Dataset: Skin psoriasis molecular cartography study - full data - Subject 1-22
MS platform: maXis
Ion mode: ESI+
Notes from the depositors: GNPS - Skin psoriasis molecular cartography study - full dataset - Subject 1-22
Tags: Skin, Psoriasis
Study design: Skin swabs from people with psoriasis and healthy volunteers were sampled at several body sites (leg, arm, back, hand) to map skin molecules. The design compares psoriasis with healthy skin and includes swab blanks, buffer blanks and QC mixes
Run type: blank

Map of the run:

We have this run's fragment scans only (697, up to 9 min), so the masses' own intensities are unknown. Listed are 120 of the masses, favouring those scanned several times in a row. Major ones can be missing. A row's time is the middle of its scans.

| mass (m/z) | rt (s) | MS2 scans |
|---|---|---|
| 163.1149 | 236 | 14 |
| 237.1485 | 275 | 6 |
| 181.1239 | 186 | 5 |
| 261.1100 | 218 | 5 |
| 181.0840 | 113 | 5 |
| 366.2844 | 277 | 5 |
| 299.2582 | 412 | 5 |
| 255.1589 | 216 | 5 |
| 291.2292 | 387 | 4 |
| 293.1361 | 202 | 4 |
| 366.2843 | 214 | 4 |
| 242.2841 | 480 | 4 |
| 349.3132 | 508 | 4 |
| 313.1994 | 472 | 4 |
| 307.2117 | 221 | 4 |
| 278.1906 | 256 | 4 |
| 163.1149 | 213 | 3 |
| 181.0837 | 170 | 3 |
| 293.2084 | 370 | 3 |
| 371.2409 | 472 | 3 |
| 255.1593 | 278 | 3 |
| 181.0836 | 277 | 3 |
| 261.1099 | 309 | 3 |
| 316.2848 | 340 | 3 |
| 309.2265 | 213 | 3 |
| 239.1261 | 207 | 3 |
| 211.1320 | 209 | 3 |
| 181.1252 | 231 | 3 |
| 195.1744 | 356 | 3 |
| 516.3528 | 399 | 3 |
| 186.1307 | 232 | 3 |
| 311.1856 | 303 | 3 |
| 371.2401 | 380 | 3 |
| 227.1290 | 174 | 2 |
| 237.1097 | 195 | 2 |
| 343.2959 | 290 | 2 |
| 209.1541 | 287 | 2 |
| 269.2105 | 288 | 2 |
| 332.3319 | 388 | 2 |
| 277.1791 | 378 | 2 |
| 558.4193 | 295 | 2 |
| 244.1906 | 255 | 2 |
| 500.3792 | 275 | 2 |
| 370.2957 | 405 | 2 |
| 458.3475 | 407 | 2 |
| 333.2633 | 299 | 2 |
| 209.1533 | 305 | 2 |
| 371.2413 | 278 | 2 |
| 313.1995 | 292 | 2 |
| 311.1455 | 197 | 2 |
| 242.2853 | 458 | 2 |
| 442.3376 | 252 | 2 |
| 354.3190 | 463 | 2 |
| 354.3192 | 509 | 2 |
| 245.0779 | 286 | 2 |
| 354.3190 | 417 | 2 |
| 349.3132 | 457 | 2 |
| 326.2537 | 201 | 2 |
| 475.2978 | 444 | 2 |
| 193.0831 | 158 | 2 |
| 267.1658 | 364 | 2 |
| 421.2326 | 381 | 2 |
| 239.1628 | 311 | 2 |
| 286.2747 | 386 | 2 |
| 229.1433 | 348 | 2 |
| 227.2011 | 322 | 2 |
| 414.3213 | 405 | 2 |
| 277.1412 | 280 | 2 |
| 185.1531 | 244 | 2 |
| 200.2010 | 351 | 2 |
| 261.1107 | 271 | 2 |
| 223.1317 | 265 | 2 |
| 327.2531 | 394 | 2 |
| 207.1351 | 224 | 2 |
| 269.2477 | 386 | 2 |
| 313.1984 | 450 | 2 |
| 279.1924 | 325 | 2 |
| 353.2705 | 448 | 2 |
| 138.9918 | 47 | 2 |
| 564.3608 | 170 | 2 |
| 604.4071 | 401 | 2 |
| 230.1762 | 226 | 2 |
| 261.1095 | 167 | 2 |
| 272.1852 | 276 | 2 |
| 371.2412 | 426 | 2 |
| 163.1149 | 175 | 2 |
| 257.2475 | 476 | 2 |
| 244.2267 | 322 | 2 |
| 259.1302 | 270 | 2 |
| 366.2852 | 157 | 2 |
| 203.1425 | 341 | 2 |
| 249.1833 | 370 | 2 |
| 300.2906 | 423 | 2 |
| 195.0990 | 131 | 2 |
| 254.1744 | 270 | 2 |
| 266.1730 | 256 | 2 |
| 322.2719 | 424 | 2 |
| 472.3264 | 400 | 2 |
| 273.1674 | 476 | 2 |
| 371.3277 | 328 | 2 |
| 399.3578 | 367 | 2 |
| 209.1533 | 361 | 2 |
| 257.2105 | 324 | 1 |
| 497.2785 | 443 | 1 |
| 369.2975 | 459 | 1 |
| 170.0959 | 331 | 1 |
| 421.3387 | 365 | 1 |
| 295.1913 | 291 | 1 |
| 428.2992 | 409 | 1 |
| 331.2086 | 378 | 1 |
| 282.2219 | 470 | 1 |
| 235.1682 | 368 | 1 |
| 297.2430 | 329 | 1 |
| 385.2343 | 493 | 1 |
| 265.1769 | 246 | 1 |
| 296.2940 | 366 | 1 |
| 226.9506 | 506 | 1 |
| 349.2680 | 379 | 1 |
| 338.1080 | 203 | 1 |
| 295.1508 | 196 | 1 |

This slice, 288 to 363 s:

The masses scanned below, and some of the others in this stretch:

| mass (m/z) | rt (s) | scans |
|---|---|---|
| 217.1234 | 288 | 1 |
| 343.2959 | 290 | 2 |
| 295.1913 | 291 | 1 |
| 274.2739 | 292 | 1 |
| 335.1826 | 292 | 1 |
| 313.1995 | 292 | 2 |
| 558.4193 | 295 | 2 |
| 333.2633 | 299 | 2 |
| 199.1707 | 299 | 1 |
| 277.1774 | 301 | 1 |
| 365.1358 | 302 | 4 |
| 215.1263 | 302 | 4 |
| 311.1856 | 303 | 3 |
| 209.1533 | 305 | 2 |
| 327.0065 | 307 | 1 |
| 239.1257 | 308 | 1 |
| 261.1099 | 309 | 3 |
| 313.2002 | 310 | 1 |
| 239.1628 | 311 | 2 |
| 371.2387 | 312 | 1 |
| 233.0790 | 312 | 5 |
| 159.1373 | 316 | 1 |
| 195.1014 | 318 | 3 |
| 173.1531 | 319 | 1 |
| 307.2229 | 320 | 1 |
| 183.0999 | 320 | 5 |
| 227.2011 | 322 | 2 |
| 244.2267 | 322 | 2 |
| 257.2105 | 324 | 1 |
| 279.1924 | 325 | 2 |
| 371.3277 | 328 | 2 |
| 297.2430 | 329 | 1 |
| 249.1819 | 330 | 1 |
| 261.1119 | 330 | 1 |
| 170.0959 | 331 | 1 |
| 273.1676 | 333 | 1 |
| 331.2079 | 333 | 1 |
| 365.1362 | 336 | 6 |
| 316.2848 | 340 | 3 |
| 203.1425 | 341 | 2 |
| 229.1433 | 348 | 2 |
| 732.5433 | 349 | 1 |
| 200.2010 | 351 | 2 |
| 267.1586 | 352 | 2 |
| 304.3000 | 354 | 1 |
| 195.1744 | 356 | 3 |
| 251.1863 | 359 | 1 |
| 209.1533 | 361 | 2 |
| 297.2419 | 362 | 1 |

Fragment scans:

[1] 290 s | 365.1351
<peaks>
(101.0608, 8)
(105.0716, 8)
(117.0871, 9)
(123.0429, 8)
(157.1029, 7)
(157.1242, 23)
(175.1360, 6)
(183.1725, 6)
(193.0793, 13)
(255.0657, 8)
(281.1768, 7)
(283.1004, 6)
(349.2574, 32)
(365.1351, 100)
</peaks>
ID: By mass alone: 101.0608 C5H9O2+.

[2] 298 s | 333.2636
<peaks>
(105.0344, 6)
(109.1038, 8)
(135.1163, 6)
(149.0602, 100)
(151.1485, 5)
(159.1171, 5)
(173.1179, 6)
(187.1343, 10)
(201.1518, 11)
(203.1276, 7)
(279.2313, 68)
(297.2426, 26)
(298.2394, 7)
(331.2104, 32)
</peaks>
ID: Likely formula C18H36O5 ([M+H]+, ion C18H37O5+).

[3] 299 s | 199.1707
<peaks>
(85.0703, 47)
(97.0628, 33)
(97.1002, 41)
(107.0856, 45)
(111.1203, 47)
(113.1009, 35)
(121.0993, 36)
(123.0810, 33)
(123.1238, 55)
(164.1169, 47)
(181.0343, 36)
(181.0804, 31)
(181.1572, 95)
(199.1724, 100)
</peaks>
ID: Tentative composition C12H23O2+. This spectrum alone may not be enough to confirm it.

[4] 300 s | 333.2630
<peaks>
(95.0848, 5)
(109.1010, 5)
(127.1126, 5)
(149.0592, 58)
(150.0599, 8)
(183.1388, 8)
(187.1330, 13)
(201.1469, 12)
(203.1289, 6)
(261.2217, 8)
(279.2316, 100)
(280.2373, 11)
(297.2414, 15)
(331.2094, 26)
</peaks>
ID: Likely formula C18H36O5 ([M+H]+, ion C18H37O5+).
Assigned peaks:
297.2414 C18H33O3+
279.2316 C18H31O2+
261.2217 C18H29O+
203.1289 C10H19O4+
201.1469 C11H21O3+
187.1330 C10H19O3+
183.1388 C11H19O2+
127.1126 C8H15O+
109.1010 C8H13+
95.0848 C7H11+

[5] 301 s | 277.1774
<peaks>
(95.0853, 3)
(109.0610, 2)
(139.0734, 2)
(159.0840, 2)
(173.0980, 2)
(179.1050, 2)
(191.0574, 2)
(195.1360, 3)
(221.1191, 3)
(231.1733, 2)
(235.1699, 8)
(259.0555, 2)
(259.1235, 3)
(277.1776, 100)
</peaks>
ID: Tentative composition C15H26NaO3+.

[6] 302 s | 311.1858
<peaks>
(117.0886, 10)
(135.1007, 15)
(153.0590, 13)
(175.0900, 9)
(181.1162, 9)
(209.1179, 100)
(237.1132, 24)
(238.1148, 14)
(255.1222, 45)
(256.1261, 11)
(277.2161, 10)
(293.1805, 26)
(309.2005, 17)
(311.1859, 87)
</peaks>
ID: Likely formula C17H26O5 ([M+H]+, ion C17H27O5+). A better scan would help confirm this.
Assigned peaks:
311.1859 precursor
255.1222 C13H19O5+
237.1132 C13H17O4+
209.1179 C12H17O3+
135.1007 C6H15O3+

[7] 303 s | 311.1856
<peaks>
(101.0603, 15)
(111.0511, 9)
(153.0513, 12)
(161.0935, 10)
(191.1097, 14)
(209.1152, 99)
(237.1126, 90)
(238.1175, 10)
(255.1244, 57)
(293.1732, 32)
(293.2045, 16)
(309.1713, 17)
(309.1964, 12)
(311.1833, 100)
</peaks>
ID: Likely formula C17H26O5 ([M+H]+, ion C17H27O5+).
Assigned peaks:
311.1833 precursor
293.1732 C17H25O4+
255.1244 C13H19O5+
237.1126 C13H17O4+
101.0603 C5H9O2+

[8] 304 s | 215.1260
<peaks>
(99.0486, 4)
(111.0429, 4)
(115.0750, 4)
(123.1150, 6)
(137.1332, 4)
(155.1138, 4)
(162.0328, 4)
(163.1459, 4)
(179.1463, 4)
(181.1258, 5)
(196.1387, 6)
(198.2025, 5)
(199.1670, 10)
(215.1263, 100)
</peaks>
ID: No confident match or formula.

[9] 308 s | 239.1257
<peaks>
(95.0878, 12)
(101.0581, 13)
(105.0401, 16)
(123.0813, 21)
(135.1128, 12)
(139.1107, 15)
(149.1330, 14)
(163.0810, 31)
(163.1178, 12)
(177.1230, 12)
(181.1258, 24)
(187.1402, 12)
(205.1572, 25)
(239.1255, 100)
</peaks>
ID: Tentative composition C13H19O4+. A better scan would help confirm this.

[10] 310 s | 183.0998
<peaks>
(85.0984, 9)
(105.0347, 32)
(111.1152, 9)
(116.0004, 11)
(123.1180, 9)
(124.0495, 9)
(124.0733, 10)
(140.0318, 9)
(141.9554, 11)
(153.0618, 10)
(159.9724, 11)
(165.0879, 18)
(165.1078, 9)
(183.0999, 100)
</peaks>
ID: Tentative composition C10H15O3+. This spectrum alone may not be enough to confirm it.

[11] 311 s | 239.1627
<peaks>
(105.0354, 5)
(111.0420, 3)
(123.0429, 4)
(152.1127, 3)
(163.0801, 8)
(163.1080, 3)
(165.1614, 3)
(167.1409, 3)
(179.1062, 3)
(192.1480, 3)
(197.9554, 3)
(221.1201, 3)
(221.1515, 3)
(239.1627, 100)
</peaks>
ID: Tentative composition C14H23O3+. This spectrum alone may not be enough to confirm it.

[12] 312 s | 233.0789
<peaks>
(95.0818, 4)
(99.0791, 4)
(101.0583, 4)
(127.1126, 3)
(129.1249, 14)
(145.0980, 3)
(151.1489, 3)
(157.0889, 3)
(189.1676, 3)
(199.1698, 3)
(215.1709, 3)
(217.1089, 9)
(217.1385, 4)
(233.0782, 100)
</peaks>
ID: No confident match or formula.

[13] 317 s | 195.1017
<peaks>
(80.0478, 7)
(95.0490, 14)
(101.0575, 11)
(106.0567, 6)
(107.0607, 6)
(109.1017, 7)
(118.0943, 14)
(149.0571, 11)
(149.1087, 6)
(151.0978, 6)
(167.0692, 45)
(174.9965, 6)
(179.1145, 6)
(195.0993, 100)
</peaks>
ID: Precursor loses C3H2O3 to 109.1017. By mass alone: 109.1017 C8H13+.

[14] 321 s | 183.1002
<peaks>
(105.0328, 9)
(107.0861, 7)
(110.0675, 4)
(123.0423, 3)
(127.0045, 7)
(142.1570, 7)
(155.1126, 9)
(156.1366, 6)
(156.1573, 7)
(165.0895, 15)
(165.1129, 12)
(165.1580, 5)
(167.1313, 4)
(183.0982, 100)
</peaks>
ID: Precursor loses H2O to 165.0895. By mass alone: 107.0861 C8H11+.

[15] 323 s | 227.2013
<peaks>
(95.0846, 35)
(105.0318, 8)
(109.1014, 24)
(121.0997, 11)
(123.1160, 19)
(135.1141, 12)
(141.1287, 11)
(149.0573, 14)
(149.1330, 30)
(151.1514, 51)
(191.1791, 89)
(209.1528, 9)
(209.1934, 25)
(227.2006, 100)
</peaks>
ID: Likely formula C14H26O2 ([M+H]+, ion C14H27O2+). A better scan would help confirm this.
Candidates for C14H26O2 [M+H]+, with the chance of each:
gamma-Tetradecalactone, CCCCCCCCCCC1CCC(=O)O1 (0.16)
not listed (0.84)
Assigned peaks:
227.2006 precursor
191.1791 C14H23+
149.1330 C11H17+
123.1160 C9H15+
109.1014 C8H13+
95.0846 C7H11+

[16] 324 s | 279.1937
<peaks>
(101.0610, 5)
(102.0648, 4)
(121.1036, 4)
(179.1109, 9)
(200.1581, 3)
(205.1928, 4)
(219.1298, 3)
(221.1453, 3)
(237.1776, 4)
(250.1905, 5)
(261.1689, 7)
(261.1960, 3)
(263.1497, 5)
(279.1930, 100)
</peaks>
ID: The ion is C15H28NaO3+. Another ion of the same compound would help confirm this.

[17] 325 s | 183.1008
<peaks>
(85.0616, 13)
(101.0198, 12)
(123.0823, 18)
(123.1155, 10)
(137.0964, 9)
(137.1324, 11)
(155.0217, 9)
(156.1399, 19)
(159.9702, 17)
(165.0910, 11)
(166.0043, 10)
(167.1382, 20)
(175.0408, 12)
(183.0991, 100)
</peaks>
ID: Precursor loses H2O to 165.0910, CH2O2 to 137.0964.

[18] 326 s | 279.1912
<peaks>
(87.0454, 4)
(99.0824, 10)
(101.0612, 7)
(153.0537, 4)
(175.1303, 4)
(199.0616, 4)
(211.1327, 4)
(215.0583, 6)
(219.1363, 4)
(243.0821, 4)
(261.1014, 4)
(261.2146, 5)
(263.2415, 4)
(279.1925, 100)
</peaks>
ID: The ion is C15H28NaO3+. Another ion of the same compound would help confirm this.

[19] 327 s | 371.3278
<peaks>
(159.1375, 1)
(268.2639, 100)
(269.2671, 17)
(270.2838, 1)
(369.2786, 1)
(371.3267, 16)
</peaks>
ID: Tentative composition C21H43N2O3+.
Assigned peaks:
371.3267 precursor
268.2639 C17H34NO+

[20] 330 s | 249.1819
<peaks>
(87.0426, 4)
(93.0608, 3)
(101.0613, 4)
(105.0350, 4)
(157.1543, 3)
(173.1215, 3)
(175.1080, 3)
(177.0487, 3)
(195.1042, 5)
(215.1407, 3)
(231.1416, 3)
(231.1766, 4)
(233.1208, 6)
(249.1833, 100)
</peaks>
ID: Tentative composition C14H26NaO2+. Another ion of the same compound would help confirm this.

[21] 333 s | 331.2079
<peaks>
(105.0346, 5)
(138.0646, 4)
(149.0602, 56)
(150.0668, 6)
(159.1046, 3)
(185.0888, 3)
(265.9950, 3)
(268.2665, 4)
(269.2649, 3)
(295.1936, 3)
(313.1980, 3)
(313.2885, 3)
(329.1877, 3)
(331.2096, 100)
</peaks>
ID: No confident match or formula.

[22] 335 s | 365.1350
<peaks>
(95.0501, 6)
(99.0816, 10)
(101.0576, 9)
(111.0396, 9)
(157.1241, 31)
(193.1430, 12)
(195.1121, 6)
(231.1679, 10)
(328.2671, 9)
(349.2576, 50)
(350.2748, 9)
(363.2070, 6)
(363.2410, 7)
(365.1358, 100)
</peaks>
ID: By mass alone: 95.0501 C6H7O+.

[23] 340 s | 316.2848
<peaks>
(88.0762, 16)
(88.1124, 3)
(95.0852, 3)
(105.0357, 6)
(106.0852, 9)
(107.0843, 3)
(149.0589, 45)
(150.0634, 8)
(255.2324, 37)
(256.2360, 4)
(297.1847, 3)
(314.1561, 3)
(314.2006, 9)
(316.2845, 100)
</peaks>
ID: The ion is C18H38NO3+.

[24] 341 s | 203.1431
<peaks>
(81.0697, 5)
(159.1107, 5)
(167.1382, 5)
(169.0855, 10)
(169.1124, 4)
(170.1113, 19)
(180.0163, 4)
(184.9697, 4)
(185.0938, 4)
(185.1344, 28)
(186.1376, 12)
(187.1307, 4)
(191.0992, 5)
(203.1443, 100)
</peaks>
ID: Tentative composition C14H19O+. This spectrum alone may not be enough to confirm it.

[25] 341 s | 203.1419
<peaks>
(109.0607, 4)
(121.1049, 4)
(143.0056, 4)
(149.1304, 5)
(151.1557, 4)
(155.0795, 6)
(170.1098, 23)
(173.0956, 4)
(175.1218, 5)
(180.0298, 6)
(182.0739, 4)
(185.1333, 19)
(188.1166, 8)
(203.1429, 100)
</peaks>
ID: Unassigned.

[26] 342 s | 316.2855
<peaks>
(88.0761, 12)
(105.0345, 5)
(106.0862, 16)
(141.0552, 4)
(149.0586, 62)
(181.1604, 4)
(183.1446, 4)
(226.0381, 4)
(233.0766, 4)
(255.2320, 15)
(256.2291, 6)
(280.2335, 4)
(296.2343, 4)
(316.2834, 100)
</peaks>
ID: Tentative composition C18H38NO3+.

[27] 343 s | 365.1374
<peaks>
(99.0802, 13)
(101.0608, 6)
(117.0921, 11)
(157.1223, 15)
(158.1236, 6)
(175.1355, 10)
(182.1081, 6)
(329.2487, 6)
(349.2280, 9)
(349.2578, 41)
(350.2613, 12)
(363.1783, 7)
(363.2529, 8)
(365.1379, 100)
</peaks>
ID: By mass alone: 117.0921 C6H13O2+, 101.0608 C5H9O2+.

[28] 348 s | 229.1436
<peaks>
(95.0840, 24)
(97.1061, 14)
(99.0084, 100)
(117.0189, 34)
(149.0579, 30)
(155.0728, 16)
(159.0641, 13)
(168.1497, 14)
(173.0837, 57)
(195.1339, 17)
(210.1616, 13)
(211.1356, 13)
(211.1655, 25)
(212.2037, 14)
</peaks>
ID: Likely formula C12H20O4 ([M+H]+, ion C12H21O4+). Much of the strong signal is not assigned to this ion.

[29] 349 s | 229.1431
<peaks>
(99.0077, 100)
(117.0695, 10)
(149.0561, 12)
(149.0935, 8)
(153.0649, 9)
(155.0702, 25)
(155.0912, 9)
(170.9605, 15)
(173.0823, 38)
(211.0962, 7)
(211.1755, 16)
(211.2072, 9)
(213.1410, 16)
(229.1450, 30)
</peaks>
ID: Likely formula C12H20O4 ([M+H]+, ion C12H21O4+).
Candidates for C12H20O4 [M+H]+, with the chance of each:
Dibutyl maleate, CCCCOC(=O)C=CC(=O)OCCCC (0.44)
not listed (0.56)
Assigned peaks:
229.1450 precursor
155.0702 C8H11O3+
117.0695 C9H9+
99.0077 C4H3O3+

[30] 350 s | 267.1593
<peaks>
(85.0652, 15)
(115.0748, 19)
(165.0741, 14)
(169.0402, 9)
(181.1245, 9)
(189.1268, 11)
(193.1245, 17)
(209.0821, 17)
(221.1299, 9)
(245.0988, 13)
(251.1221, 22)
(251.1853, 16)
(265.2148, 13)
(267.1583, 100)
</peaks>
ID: Tentative composition C15H23O4+. A better scan would help confirm this.

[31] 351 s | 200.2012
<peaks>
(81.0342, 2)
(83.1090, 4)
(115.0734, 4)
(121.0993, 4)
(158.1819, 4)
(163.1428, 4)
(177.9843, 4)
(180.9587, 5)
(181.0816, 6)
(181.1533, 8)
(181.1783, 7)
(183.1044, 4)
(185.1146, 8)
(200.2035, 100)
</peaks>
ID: No annotation.

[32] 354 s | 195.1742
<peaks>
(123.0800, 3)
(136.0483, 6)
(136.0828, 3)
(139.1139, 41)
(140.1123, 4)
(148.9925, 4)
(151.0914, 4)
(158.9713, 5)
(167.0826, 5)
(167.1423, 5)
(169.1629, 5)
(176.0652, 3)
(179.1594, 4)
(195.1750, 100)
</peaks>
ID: Tentative composition C13H23O+. A better scan would help confirm this.

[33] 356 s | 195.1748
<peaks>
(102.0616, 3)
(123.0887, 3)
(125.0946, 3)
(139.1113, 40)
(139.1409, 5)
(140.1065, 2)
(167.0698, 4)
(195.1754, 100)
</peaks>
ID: Tentative composition C13H23O+.
Assigned peaks:
195.1754 precursor
139.1113 C9H15O+

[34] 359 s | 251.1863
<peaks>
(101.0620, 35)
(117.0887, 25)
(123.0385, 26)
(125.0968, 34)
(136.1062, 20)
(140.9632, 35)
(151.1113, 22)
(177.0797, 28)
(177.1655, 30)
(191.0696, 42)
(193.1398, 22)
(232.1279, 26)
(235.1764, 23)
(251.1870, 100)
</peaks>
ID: No confident match or formula.

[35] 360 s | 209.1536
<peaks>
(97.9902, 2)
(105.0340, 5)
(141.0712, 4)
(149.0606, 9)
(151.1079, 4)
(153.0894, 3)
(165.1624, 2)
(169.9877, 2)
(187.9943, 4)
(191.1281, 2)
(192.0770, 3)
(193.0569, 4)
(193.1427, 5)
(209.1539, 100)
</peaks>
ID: Tentative composition C13H21O2+. This spectrum alone may not be enough to confirm it.

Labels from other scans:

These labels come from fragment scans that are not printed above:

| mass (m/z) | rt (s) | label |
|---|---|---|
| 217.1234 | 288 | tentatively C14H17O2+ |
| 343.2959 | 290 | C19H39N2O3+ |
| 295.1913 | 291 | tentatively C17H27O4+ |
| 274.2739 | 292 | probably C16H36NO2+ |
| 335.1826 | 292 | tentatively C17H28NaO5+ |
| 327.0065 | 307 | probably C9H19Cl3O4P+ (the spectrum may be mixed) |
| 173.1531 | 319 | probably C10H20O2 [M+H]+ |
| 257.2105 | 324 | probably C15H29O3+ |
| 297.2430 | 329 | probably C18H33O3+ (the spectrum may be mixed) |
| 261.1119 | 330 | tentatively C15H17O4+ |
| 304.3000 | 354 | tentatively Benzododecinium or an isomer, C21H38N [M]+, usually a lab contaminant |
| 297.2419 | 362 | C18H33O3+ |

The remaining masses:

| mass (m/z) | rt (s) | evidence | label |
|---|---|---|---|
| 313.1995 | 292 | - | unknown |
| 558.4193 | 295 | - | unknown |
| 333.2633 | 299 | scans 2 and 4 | probably C18H36O5 [M+H]+ |
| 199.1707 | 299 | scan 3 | tentatively C12H23O2+ |
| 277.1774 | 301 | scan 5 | tentatively C15H26NaO3+ |
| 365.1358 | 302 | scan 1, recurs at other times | unknown (perhaps background, or a peak's tail) |
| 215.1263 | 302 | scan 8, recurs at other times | unknown (perhaps background, or a peak's tail) |
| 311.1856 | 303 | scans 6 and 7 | probably C17H26O5 [M+H]+ |
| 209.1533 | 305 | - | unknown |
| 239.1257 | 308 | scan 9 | tentatively C13H19O4+ |
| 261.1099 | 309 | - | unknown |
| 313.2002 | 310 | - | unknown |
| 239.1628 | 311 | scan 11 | tentatively C14H23O3+ |
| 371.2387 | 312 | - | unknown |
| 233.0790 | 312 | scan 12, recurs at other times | unknown (perhaps background, or a peak's tail) |
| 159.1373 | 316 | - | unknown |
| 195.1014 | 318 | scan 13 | unknown |
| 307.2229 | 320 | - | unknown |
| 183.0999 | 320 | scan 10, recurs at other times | tentatively C10H15O3+ (perhaps background, or a peak's tail) |
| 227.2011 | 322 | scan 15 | probably C14H26O2 [M+H]+ |
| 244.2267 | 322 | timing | probably [M+NH4]+ of the molecule that gives 227.2011 (C14H26O2) |
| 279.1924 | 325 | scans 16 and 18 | probably C15H28NaO3+ |
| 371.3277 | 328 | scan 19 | tentatively C21H43N2O3+ |
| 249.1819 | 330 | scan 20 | tentatively C14H26NaO2+ |
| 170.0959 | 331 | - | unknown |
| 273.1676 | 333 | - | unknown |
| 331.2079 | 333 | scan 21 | unknown |
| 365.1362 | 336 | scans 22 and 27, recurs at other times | unknown (perhaps background, or a peak's tail) |
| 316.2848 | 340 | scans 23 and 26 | probably C18H38NO3+ |
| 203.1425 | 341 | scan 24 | tentatively C14H19O+ |
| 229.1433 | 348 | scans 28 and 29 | probably C12H20O4 [M+H]+ (the spectrum may be mixed) |
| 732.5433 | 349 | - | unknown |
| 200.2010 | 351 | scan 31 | unknown |
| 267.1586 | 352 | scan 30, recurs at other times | tentatively C15H23O4+ (perhaps background, or a peak's tail) |
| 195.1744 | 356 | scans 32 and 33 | tentatively C13H23O+ |
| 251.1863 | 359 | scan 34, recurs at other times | unknown (perhaps background, or a peak's tail) |
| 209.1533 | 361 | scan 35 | tentatively C13H21O2+ |

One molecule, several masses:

- At 322 s, 2 masses probably come from one molecule, C14H26O2: 227.2011 [M+H]+ and 244.2267 [M+NH4]+.